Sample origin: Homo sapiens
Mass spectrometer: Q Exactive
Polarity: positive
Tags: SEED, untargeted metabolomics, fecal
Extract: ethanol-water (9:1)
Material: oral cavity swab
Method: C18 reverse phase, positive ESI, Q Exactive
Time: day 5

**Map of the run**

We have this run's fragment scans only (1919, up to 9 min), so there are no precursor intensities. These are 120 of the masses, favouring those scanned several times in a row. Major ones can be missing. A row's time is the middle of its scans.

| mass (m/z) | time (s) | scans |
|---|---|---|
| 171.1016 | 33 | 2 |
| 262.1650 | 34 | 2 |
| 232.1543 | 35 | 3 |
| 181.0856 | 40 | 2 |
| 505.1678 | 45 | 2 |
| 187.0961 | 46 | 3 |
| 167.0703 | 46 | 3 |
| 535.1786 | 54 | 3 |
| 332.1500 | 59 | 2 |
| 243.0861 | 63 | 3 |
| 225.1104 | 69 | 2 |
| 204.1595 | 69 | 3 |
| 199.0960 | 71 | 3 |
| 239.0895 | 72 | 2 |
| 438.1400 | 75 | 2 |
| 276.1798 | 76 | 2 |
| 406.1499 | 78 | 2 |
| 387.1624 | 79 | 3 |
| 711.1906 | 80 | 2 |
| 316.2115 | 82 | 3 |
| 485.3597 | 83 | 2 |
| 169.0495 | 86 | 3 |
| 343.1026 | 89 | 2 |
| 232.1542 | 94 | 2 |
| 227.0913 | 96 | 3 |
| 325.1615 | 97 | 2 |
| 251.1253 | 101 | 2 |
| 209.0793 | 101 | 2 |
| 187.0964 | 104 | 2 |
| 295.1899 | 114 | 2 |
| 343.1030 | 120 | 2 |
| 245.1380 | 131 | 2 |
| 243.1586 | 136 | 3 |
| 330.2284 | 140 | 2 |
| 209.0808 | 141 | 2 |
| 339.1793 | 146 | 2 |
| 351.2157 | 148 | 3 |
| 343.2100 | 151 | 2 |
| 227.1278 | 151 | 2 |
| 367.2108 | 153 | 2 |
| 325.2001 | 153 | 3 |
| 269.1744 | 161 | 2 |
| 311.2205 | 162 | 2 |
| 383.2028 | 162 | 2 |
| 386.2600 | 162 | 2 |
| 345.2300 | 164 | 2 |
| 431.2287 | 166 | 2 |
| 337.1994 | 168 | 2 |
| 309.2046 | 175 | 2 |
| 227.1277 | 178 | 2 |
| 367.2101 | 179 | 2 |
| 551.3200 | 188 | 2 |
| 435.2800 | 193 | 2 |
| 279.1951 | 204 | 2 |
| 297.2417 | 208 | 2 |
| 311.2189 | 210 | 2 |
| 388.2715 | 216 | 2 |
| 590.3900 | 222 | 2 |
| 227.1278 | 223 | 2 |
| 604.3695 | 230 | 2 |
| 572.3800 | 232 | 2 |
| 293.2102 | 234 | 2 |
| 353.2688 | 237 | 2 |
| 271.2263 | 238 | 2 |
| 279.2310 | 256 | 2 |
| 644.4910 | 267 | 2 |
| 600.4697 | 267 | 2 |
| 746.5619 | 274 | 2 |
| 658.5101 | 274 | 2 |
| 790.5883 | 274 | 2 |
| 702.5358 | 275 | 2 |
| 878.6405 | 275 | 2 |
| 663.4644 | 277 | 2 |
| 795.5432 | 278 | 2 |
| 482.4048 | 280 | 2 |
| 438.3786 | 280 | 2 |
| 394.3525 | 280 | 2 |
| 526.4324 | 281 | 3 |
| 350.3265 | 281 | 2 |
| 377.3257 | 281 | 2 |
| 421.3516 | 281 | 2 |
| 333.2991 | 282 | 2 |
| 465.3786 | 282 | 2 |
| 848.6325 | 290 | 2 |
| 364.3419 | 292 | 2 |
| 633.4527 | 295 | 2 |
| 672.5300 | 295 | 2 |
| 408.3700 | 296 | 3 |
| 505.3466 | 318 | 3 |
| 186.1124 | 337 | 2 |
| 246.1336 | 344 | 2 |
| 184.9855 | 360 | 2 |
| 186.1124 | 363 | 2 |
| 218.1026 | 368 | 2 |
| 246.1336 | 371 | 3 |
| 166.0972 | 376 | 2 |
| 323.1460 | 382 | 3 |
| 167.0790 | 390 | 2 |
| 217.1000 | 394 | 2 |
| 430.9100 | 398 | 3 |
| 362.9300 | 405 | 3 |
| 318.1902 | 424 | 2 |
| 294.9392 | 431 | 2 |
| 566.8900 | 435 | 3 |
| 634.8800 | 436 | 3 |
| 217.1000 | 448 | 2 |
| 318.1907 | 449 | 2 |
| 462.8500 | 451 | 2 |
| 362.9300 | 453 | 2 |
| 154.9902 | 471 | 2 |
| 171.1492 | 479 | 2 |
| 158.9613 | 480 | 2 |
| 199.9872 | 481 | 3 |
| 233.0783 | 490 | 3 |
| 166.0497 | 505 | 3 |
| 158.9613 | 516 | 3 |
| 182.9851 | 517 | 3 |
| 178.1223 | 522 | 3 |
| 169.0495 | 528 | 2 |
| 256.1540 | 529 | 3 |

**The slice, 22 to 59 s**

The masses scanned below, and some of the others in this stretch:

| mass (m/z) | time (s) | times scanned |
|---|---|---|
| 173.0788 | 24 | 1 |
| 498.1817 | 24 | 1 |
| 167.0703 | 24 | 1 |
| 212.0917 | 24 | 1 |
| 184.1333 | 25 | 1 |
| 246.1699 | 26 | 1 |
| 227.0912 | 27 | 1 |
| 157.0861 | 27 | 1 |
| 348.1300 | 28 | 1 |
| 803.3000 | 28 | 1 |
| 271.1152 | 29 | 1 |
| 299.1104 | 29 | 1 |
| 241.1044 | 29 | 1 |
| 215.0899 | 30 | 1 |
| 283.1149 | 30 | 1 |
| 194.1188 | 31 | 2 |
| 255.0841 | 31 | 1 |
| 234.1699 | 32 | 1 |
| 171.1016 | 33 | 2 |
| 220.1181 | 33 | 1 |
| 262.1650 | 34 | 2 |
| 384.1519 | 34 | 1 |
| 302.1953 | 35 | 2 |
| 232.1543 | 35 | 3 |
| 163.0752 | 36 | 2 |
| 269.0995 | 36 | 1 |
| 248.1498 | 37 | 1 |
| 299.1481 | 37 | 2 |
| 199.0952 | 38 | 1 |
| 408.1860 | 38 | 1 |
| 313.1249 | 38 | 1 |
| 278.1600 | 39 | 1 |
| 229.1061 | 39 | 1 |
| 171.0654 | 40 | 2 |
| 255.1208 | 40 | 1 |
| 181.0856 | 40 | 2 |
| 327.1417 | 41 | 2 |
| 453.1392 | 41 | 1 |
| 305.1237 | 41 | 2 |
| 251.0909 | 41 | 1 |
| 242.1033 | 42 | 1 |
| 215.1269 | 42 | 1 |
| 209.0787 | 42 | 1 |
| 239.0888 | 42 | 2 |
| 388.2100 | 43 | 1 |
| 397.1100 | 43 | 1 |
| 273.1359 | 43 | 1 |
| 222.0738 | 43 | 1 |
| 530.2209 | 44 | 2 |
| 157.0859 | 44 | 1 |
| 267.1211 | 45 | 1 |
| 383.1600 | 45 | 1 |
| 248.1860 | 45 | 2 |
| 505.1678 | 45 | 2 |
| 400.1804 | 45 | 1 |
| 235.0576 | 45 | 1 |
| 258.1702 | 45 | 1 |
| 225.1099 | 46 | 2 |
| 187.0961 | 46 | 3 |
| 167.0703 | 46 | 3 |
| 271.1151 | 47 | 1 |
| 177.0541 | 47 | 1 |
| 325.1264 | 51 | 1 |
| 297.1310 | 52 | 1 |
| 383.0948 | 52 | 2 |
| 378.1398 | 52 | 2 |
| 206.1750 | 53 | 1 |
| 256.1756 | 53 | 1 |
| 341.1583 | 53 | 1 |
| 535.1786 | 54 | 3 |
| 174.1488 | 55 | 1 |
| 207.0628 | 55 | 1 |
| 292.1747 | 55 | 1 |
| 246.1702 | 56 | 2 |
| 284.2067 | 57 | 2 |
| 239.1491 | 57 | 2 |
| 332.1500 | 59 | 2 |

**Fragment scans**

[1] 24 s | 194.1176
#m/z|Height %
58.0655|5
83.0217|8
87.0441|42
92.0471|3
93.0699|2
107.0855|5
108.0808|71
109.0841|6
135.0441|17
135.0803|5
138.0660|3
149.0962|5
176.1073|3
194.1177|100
Composition C11H16NO2+; not identified further. Confidence 0.99.
Peak formulas, by exact mass:
58.0655: C3H8N+ loss of C8H8O2
87.0441: C4H7O2+ loss of C7H9N
107.0855: C8H11+ loss of C3H5NO2
108.0808: C7H10N+ loss of C4H6O2
135.0441: C8H7O2+ loss of C3H9N
176.1073: C11H14NO+ loss of H2O
194.1177: C11H16NO2+ precursor

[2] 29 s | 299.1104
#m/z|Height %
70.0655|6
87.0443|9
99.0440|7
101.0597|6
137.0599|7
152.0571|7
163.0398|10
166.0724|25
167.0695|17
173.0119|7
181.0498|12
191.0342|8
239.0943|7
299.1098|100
Precursor loses C5H8O4 to 167.0695. By mass alone: 87.0443 C4H7O2+, 70.0655 C4H8N+. Commonly read as 70.0655 (proline immonium), though other structures fit. No confident formula. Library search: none.

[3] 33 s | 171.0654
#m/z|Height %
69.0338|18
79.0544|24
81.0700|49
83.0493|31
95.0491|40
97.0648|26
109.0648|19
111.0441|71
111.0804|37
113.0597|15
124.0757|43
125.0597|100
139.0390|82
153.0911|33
Composition C8H11O4+; not identified further. Possibly formed in the source. Confidence 1.00.
Peak formulas, by exact mass:
69.0338: C4H5O+ loss of C4H6O3
79.0544: C6H7+ loss of C2H4O4
81.0700: C6H9+ loss of C2H2O4
83.0493: C5H7O+ loss of C3H4O3
95.0491: C6H7O+ loss of C2H4O3
97.0648: C6H9O+ loss of C2H2O3
109.0648: C7H9O+ loss of CH2O3
111.0441: C6H7O2+ loss of C2H4O2
113.0597: C6H9O2+ loss of C2H2O2
125.0597: C7H9O2+ loss of CH2O2
139.0390: C7H7O3+ loss of CH4O

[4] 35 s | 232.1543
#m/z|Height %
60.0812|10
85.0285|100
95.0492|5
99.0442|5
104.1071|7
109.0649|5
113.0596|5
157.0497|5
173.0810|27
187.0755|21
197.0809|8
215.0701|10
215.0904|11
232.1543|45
acylcarnitine; CAR 4:0; C11H21NO4; [M+H]+. The spectrum gives chain length, not branching or attachment site.
Peak formulas, by exact mass:
60.0812: C3H10N+ loss of C8H12O4
85.0285: C4H5O2+ loss of C7H17NO2
95.0492: C6H7O+
99.0442: C5H7O2+ loss of C6H15NO2
104.1071: C5H14NO+ loss of C6H8O3
109.0649: C7H9O+
113.0596: C6H9O2+ loss of C5H13NO2
173.0810: C8H13O4+ loss of C3H9N
232.1543: C11H22NO4+ precursor

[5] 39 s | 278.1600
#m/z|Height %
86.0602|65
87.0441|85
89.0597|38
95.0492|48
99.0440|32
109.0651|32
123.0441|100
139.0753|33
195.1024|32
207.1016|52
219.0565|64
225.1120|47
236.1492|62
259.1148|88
Composition C12H24NO6+; not identified further. This scan alone may not settle the call. Confidence 0.91.
Peak formulas, by exact mass:
87.0441: C4H7O2+ loss of C8H17NO4
89.0597: C4H9O2+ loss of C8H15NO4
95.0492: C6H7O+
99.0440: C5H7O2+ loss of C7H17NO4
109.0651: C7H9O+
123.0441: C7H7O2+
139.0753: C8H11O2+
195.1024: C11H15O3+
207.1016: C12H15O3+
225.1120: C12H17O4+ loss of 2 H2O + NH3
236.1492: C10H22NO5+ loss of C2H2O

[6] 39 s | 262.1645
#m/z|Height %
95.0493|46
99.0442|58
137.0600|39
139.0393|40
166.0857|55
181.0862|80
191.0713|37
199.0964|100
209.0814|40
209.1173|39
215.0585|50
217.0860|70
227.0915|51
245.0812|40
Best ion formula, uncertain: C12H24NO5+. Confidence 0.79.
Peak formulas, by exact mass:
95.0493: C6H7O+
99.0442: C5H7O2+ loss of C7H17NO3
137.0600: C8H9O2+
139.0393: C7H7O3+
166.0857: C9H12NO2+
181.0862: C10H13O3+
199.0964: C10H15O4+
209.1173: C12H17O3+ loss of 2 H2O + NH3

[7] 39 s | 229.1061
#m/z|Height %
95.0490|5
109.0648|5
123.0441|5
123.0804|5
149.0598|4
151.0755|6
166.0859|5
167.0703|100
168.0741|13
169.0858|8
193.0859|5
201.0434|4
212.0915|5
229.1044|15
C11H17O5+; most likely C11H16O5 as [M+H]+. No structure assigned. This scan alone may not settle the call. Confidence 0.79.
Peak formulas, by exact mass:
95.0490: C6H7O+ loss of C5H10O4
109.0648: C7H9O+ loss of C4H8O4
123.0441: C7H7O2+ loss of C4H10O3
151.0755: C9H11O2+ loss of C2H6O3
167.0703: C9H11O3+ loss of C2H6O2
169.0858: C9H13O3+ loss of C2H4O2
193.0859: C11H13O3+ loss of 2 H2O
229.1044: C11H17O5+ precursor

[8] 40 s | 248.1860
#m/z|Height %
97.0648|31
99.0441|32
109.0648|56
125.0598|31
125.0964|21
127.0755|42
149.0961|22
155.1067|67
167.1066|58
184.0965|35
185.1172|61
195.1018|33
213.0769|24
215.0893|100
Best ion formula, uncertain: C12H26NO4+. Confidence 0.62.
Peak formulas, by exact mass:
97.0648: C6H9O+
99.0441: C5H7O2+
109.0648: C7H9O+
125.0598: C7H9O2+
127.0755: C7H11O2+
155.1067: C9H15O2+
167.1066: C10H15O2+
185.1172: C10H17O3+

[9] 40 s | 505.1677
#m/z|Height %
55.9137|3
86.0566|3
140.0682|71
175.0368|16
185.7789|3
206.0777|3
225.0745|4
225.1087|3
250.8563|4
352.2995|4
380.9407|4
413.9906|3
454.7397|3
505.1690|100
Composition C23H30NaO11+; not identified further. This scan alone may not settle the call.

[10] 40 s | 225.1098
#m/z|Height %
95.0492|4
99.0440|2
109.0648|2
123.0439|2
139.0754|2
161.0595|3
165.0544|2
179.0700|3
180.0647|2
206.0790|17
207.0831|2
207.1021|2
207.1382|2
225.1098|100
C10H18NaO4+; most likely C10H18O4 as [M+Na]+. No structure assigned.

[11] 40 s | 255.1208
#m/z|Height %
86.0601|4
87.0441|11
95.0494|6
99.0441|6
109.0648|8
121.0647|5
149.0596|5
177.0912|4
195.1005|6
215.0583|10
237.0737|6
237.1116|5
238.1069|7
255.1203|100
Precursor loses H2O to 237.1116, C2H4O2 to 195.1005. By mass alone: 87.0441 C4H7O2+, 86.0601 C4H8NO+. No confident formula. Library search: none.

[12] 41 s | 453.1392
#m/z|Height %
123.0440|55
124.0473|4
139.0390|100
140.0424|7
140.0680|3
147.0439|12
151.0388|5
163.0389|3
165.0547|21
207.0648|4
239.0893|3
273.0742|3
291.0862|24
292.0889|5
Tentatively Catechin 7-O-glucopyranoside, OCC1OC(Oc2cc(O)c3c(c2)OC(c2ccc(O)c(O)c2)C(O)C3)C(O)C(O)C1O or a related isomer (C21H24O11, [M+H]+). Confidence 0.50.
Peak formulas, by exact mass:
123.0440: C7H7O2+
139.0390: C7H7O3+
147.0439: C9H7O2+
151.0388: C8H7O3+
165.0547: C9H9O3+
207.0648: C11H11O4+
291.0862: C15H15O6+ loss of C6H10O5

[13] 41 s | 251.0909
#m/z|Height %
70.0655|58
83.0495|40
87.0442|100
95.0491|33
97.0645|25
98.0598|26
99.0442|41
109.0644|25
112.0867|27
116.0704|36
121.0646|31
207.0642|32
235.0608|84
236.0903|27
By mass alone: 116.0704 C5H10NO2+, 87.0442 C4H7O2+, 83.0495 C5H7O+, 70.0655 C4H8N+. Commonly read as 70.0655 (proline immonium), though other structures fit. No confident formula. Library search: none.

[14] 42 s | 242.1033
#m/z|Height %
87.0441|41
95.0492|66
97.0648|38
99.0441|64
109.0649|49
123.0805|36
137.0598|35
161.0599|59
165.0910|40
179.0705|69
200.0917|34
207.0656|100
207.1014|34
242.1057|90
Best ion formula, uncertain: C11H16NO5+. This scan alone may not settle the call. Confidence 0.57.
Peak formulas, by exact mass:
87.0441: C4H7O2+ loss of C7H9NO3
95.0492: C6H7O+ loss of C5H9NO4
97.0648: C6H9O+ loss of C5H7NO4
99.0441: C5H7O2+ loss of C6H9NO3
109.0649: C7H9O+ loss of C4H7NO4
137.0598: C8H9O2+ loss of C3H7NO3
161.0599: C10H9O2+
165.0910: C10H13O2+ loss of CH3NO3
179.0705: C10H11O3+ loss of CH5NO2
200.0917: C9H14NO4+ loss of C2H2O
207.0656: C11H11O4+ loss of H2O + NH3

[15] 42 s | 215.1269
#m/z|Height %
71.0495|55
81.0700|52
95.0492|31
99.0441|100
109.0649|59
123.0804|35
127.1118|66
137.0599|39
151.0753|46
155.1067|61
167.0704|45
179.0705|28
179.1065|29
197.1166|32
C11H19O4+; most likely C11H18O4 as [M+H]+. No structure assigned. Confidence 0.80.
Peak formulas, by exact mass:
71.0495: C4H7O+ loss of C7H12O3
81.0700: C6H9+ loss of C5H10O4
95.0492: C6H7O+ loss of C5H12O3
99.0441: C5H7O2+ loss of C6H12O2
109.0649: C7H9O+ loss of C4H10O3
127.1118: C8H15O+ loss of C3H4O3
137.0599: C8H9O2+
151.0753: C9H11O2+
155.1067: C9H15O2+ loss of C2H4O2
167.0704: C9H11O3+
179.1065: C11H15O2+ loss of 2 H2O
197.1166: C11H17O3+ loss of H2O

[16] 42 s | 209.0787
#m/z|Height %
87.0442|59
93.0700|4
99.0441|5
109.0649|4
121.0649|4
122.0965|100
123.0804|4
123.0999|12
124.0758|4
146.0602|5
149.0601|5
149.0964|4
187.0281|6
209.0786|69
Composition C9H14NaO4+; not identified further. Another ion of the same compound would help confirm this.

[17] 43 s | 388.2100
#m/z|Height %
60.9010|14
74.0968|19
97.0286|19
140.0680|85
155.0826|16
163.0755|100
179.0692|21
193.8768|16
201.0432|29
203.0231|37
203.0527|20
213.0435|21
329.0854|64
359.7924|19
Best ion formula, uncertain: C22H30NO5+. This scan alone may not settle the call.

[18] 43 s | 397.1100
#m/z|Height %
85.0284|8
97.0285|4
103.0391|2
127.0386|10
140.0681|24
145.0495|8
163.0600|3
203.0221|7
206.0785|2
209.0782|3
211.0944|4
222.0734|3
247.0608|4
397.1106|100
Best ion formula, uncertain: C16H22NaO10+. This scan alone may not settle the call. Confidence 0.88.
Peak formulas, by exact mass:
85.0284: C4H5O2+
97.0285: C5H5O2+
103.0391: C4H7O3+
127.0386: C6H7O3+
145.0495: C6H9O4+
163.0600: C6H11O5+
209.0782: C9H14NaO4+ loss of C7H8O6
211.0944: C9H16NaO4+ loss of C7H6O6
247.0608: C13H11O5+
397.1106: C16H22NaO10+ precursor

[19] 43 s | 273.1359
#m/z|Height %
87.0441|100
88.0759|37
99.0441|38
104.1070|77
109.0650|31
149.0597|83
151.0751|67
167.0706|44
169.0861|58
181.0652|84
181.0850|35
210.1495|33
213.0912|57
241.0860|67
By mass alone: 104.1070 C5H14NO+, 88.0759 C4H10NO+, 87.0441 C4H7O2+. Commonly read as 104.1070 (choline), though other structures fit. No confident formula. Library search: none.

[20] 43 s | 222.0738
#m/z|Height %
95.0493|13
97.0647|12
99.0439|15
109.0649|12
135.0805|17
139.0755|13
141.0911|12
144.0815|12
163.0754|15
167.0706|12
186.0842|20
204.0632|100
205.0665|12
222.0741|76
C9H13NNaO4+; most likely C9H13NO4 as [M+Na]+. No structure assigned. This scan alone may not settle the call. Confidence 0.73.
Peak formulas, by exact mass:
95.0493: C6H7O+ loss of C3H6NNaO3
97.0647: C6H9O+ loss of C3H4NNaO3
99.0439: C5H7O2+ loss of C4H6NNaO2
109.0649: C7H9O+ loss of C2H4NNaO3
139.0755: C8H11O2+ loss of CH2NNaO2
141.0911: C8H13O2+ loss of CNNaO2
167.0706: C9H11O3+ loss of H2NNaO
204.0632: C9H11NNaO3+ loss of H2O
222.0741: C9H13NNaO4+ precursor

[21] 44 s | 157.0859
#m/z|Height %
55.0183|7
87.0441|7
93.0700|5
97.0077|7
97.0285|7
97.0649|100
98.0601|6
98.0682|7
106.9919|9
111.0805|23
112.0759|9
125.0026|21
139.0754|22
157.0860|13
C8H13O3+; most likely C8H12O3 as [M+H]+. No structure assigned. Confidence 0.88.
Chance of each structure for C8H12O3 [M+H]+:
6-(2-oxopropyl)oxan-2-one, CC(=O)CC1CCCC(=O)O1 0.14
5-butanoyloxolan-2-one, CCCC(=O)C1CCC(=O)O1 0.08
3-(3-oxobutyl)oxolan-2-one, CC(=O)CCC1CCOC1=O 0.04
none of these 0.74
Peak formulas, by exact mass:
55.0183: C3H3O+ loss of C5H10O2
87.0441: C4H7O2+ loss of C4H6O
93.0700: C7H9+ loss of CH2O2 + H2O
97.0285: C5H5O2+ loss of C3H8O
97.0649: C6H9O+ loss of C2H4O2
111.0805: C7H11O+ loss of CH2O2
139.0754: C8H11O2+ loss of H2O
157.0860: C8H13O3+ precursor

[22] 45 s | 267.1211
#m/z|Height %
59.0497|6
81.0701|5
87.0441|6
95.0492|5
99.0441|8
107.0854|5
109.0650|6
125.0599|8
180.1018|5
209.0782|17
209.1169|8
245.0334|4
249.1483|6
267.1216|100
By mass alone: 109.0650 C7H9O+, 107.0854 C8H11+, 87.0441 C4H7O2+, 81.0701 C6H9+, 59.0497 C3H7O+. No confident formula. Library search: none.

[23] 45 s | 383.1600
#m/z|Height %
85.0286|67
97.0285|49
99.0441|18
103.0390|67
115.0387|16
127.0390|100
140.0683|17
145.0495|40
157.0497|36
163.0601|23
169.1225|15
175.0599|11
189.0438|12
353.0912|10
By mass alone: 115.0387 C5H7O3+, 103.0390 C4H7O3+, 85.0286 C4H5O2+. Ranked ion formulas (unconfirmed): C21H23N2O5+ 0.48. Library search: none.

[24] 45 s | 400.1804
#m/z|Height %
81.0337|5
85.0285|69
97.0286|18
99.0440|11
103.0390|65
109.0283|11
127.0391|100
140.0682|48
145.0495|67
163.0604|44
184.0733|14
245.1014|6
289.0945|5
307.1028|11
C15H30NO11+; most likely C15H26O11 as [M+NH4]+. No structure assigned. Confidence 0.96.
Chance of each structure for C15H26O11 [M+NH4]+:
C=CCOC1OC(CO)C(OC2OC(CO)C(O)C(O)C2O)C(O)C1O 0.06
CC(CO)OC1OC(COC(=O)CC(C)(O)CC(=O)O)C(O)C(O)C1O (in silico) 0.05
C=CCOC1OC(COC2OC(CO)C(O)C(O)C2O)C(O)C(O)C1O 0.05
none of these 0.84
Peak formulas, by exact mass:
81.0337: C5H5O+
85.0285: C4H5O2+
97.0286: C5H5O2+
99.0440: C5H7O2+
103.0390: C4H7O3+
109.0283: C6H5O2+
127.0391: C6H7O3+
145.0495: C6H9O4+
163.0604: C6H11O5+
307.1028: C12H19O9+

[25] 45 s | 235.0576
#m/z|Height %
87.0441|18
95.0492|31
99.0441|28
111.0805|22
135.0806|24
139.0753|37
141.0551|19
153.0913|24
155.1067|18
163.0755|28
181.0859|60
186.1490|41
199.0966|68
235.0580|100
By mass alone: 141.0551 C7H9O3+, 87.0441 C4H7O2+. No confident formula. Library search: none.

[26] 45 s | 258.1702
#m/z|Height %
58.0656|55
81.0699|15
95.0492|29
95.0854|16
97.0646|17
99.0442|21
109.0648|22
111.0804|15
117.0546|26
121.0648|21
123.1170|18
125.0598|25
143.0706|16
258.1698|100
Best ion formula, uncertain: C13H24NO4+. Confidence 0.72.
Peak formulas, by exact mass:
58.0656: C3H8N+
81.0699: C6H9+ loss of C7H15NO4
95.0492: C6H7O+ loss of C7H17NO3
95.0854: C7H11+ loss of C6H13NO4
97.0646: C6H9O+ loss of C7H15NO3
99.0442: C5H7O2+ loss of C8H17NO2
109.0648: C7H9O+ loss of C6H15NO3
111.0804: C7H11O+ loss of C6H13NO3
117.0546: C5H9O3+ loss of C8H15NO
121.0648: C8H9O+
123.1170: C9H15+ loss of C4H9NO4
125.0598: C7H9O2+ loss of C6H15NO2
143.0706: C7H11O3+ loss of C6H13NO
258.1698: C13H24NO4+ precursor

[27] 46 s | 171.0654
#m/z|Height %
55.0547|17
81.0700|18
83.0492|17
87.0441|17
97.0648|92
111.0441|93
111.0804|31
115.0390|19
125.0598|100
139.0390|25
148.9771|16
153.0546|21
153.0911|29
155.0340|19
C8H11O4+; most likely C8H10O4 as [M+H]+. No structure assigned. Confidence 0.84.
Peak formulas, by exact mass:
55.0547: C4H7+ loss of C4H4O4
81.0700: C6H9+ loss of C2H2O4
83.0492: C5H7O+ loss of C3H4O3
87.0441: C4H7O2+ loss of C4H4O2
97.0648: C6H9O+ loss of C2H2O3
111.0441: C6H7O2+ loss of C2H4O2
115.0390: C5H7O3+ loss of C3H4O
125.0598: C7H9O2+ loss of CH2O2
139.0390: C7H7O3+ loss of CH4O
153.0546: C8H9O3+ loss of H2O
155.0340: C7H7O4+ loss of CH4

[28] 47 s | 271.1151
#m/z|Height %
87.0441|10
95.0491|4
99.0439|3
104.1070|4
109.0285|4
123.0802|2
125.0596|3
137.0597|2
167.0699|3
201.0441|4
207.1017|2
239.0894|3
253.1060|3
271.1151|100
Precursor loses CH4O to 239.0894. By mass alone: 104.1070 C5H14NO+, 87.0441 C4H7O2+. Commonly read as 104.1070 (choline), though other structures fit. No confident formula. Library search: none.

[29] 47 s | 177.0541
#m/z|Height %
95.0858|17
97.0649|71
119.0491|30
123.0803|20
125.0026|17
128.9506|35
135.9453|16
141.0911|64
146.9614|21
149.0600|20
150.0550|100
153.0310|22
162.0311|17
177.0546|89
Probably not a sample metabolite as such: calcium adduct ion, CaC4H13N2O3+. Confidence 0.71.

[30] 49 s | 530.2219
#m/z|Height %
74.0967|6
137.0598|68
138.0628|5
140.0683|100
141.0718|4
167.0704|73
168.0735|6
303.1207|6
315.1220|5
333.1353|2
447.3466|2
C24H36NO12+; most likely C24H32O12 as [M+NH4]+. No structure assigned. Confidence 0.95.
Peak formulas, by exact mass:
137.0598: C8H9O2+
167.0704: C9H11O3+

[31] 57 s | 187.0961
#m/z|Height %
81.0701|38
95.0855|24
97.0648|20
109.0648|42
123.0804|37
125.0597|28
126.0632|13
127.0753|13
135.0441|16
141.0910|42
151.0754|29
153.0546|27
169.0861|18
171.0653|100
Composition C9H15O4+; not identified further. Confidence 1.00.
Peak formulas, by exact mass:
81.0701: C6H9+ loss of C3H6O4
95.0855: C7H11+ loss of C2H4O4
97.0648: C6H9O+ loss of C3H6O3
109.0648: C7H9O+ loss of C2H6O3
125.0597: C7H9O2+ loss of C2H6O2
127.0753: C7H11O2+ loss of C2H4O2
135.0441: C8H7O2+
141.0910: C8H13O2+ loss of CH2O2
151.0754: C9H11O2+ loss of 2 H2O
153.0546: C8H9O3+
169.0861: C9H13O3+ loss of H2O
171.0653: C8H11O4+ loss of CH4

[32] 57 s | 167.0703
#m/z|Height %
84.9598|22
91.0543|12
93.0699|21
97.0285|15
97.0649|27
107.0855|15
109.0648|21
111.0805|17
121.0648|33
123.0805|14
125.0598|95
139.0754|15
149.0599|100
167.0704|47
Composition C9H11O3+; not identified further. Confidence 1.00.
Peak formulas, by exact mass:
91.0543: C7H7+ loss of C2H4O3
93.0699: C7H9+ loss of C2H2O3
97.0285: C5H5O2+ loss of C4H6O
97.0649: C6H9O+ loss of C3H2O2
109.0648: C7H9O+ loss of C2H2O2
111.0805: C7H11O+ loss of C2O2
121.0648: C8H9O+ loss of CH2O2
125.0598: C7H9O2+ loss of C2H2O
139.0754: C8H11O2+ loss of CO
149.0599: C9H9O2+ loss of H2O
167.0704: C9H11O3+ precursor

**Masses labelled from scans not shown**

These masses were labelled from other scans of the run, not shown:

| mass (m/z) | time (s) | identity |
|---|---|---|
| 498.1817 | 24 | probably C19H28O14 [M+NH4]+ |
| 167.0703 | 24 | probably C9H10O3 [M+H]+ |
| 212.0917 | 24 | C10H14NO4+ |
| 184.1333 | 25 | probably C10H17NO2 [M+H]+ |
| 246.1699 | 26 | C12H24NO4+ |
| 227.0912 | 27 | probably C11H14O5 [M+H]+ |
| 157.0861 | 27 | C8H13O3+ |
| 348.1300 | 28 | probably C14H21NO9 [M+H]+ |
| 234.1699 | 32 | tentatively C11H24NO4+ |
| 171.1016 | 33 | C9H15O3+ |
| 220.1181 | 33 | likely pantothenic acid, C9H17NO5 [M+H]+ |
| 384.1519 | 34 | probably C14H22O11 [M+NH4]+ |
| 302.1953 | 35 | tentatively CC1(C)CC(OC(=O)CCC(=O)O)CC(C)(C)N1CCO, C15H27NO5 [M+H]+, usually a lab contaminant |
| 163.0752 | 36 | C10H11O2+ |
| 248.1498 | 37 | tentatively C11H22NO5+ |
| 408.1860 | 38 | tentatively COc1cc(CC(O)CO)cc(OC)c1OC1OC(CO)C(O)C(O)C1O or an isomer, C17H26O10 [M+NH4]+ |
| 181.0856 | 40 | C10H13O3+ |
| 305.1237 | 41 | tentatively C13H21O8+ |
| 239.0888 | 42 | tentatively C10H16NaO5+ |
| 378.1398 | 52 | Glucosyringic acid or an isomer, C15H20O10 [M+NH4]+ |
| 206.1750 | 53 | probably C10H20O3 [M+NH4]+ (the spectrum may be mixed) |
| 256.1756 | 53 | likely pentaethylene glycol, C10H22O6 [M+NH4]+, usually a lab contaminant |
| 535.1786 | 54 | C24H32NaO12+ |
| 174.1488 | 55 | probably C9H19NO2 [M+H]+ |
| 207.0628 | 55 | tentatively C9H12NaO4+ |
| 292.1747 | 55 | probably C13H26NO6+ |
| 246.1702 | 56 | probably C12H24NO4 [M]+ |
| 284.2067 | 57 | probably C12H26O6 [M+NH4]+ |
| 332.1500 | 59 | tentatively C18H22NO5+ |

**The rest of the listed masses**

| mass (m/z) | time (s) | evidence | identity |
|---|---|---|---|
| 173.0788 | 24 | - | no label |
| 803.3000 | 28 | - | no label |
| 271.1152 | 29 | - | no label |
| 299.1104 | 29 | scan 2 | no label |
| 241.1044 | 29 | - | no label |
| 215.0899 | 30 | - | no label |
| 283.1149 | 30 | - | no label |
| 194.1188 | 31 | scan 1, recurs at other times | C11H16NO2+ (perhaps background, or a peak's tail) |
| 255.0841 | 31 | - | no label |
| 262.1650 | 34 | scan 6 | tentatively C12H24NO5+ |
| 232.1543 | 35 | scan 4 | CAR 4:0, C11H21NO4 [M+H]+ |
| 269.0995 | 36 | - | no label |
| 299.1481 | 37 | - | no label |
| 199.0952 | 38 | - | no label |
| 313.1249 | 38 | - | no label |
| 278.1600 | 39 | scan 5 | probably C12H24NO6+ |
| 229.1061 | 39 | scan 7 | probably C11H16O5 [M+H]+ |
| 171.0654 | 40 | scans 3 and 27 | probably C8H10O4 [M+H]+ |
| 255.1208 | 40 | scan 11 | no label |
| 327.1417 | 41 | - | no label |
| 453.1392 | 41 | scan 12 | tentatively Catechin 7-O-glucopyranoside or an isomer, C21H24O11 [M+H]+ |
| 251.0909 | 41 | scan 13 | no label |
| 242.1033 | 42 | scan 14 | tentatively C11H16NO5+ |
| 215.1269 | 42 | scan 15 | probably C11H18O4 [M+H]+ |
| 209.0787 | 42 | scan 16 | probably C9H14NaO4+ |
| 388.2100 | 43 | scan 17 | tentatively C22H30NO5+ |
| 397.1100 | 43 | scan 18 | tentatively C16H22NaO10+ |
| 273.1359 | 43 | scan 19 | no label |
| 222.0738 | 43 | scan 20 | probably C9H13NO4 [M+Na]+ |
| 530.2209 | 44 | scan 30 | probably C24H32O12 [M+NH4]+ |
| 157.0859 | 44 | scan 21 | probably C8H12O3 [M+H]+ |
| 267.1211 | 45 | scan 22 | no label |
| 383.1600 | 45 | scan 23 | no label |
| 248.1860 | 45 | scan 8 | tentatively C12H26NO4+ |
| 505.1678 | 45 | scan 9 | probably C23H30NaO11+ |
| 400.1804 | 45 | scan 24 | probably C15H26O11 [M+NH4]+ |
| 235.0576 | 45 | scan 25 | no label |
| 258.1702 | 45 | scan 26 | tentatively C13H24NO4+ |
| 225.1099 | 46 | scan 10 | probably C10H18O4 [M+Na]+ |
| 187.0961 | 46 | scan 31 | C9H15O4+ |
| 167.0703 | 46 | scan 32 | C9H11O3+ |
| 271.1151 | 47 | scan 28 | no label |
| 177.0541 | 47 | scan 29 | probably a calcium adduct ion |
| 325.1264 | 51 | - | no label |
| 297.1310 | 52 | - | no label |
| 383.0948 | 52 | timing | probably [M+Na]+ of the molecule that gives 378.1398 (Glucosyringic acid or an isomer) |
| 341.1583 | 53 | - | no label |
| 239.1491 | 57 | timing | probably [M+H]+ of the molecule that gives 256.1756 (likely pentaethylene glycol), usually a lab contaminant |

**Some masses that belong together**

- At 52 s, 2 masses probably come from one molecule, Glucosyringic acid or an isomer (C15H20O10): 378.1398 [M+NH4]+ and 383.0948 [M+Na]+.
- At 53 s, 2 masses probably come from one molecule, likely pentaethylene glycol (C10H22O6), usually a lab contaminant: 256.1756 [M+NH4]+ and 239.1491 [M+H]+.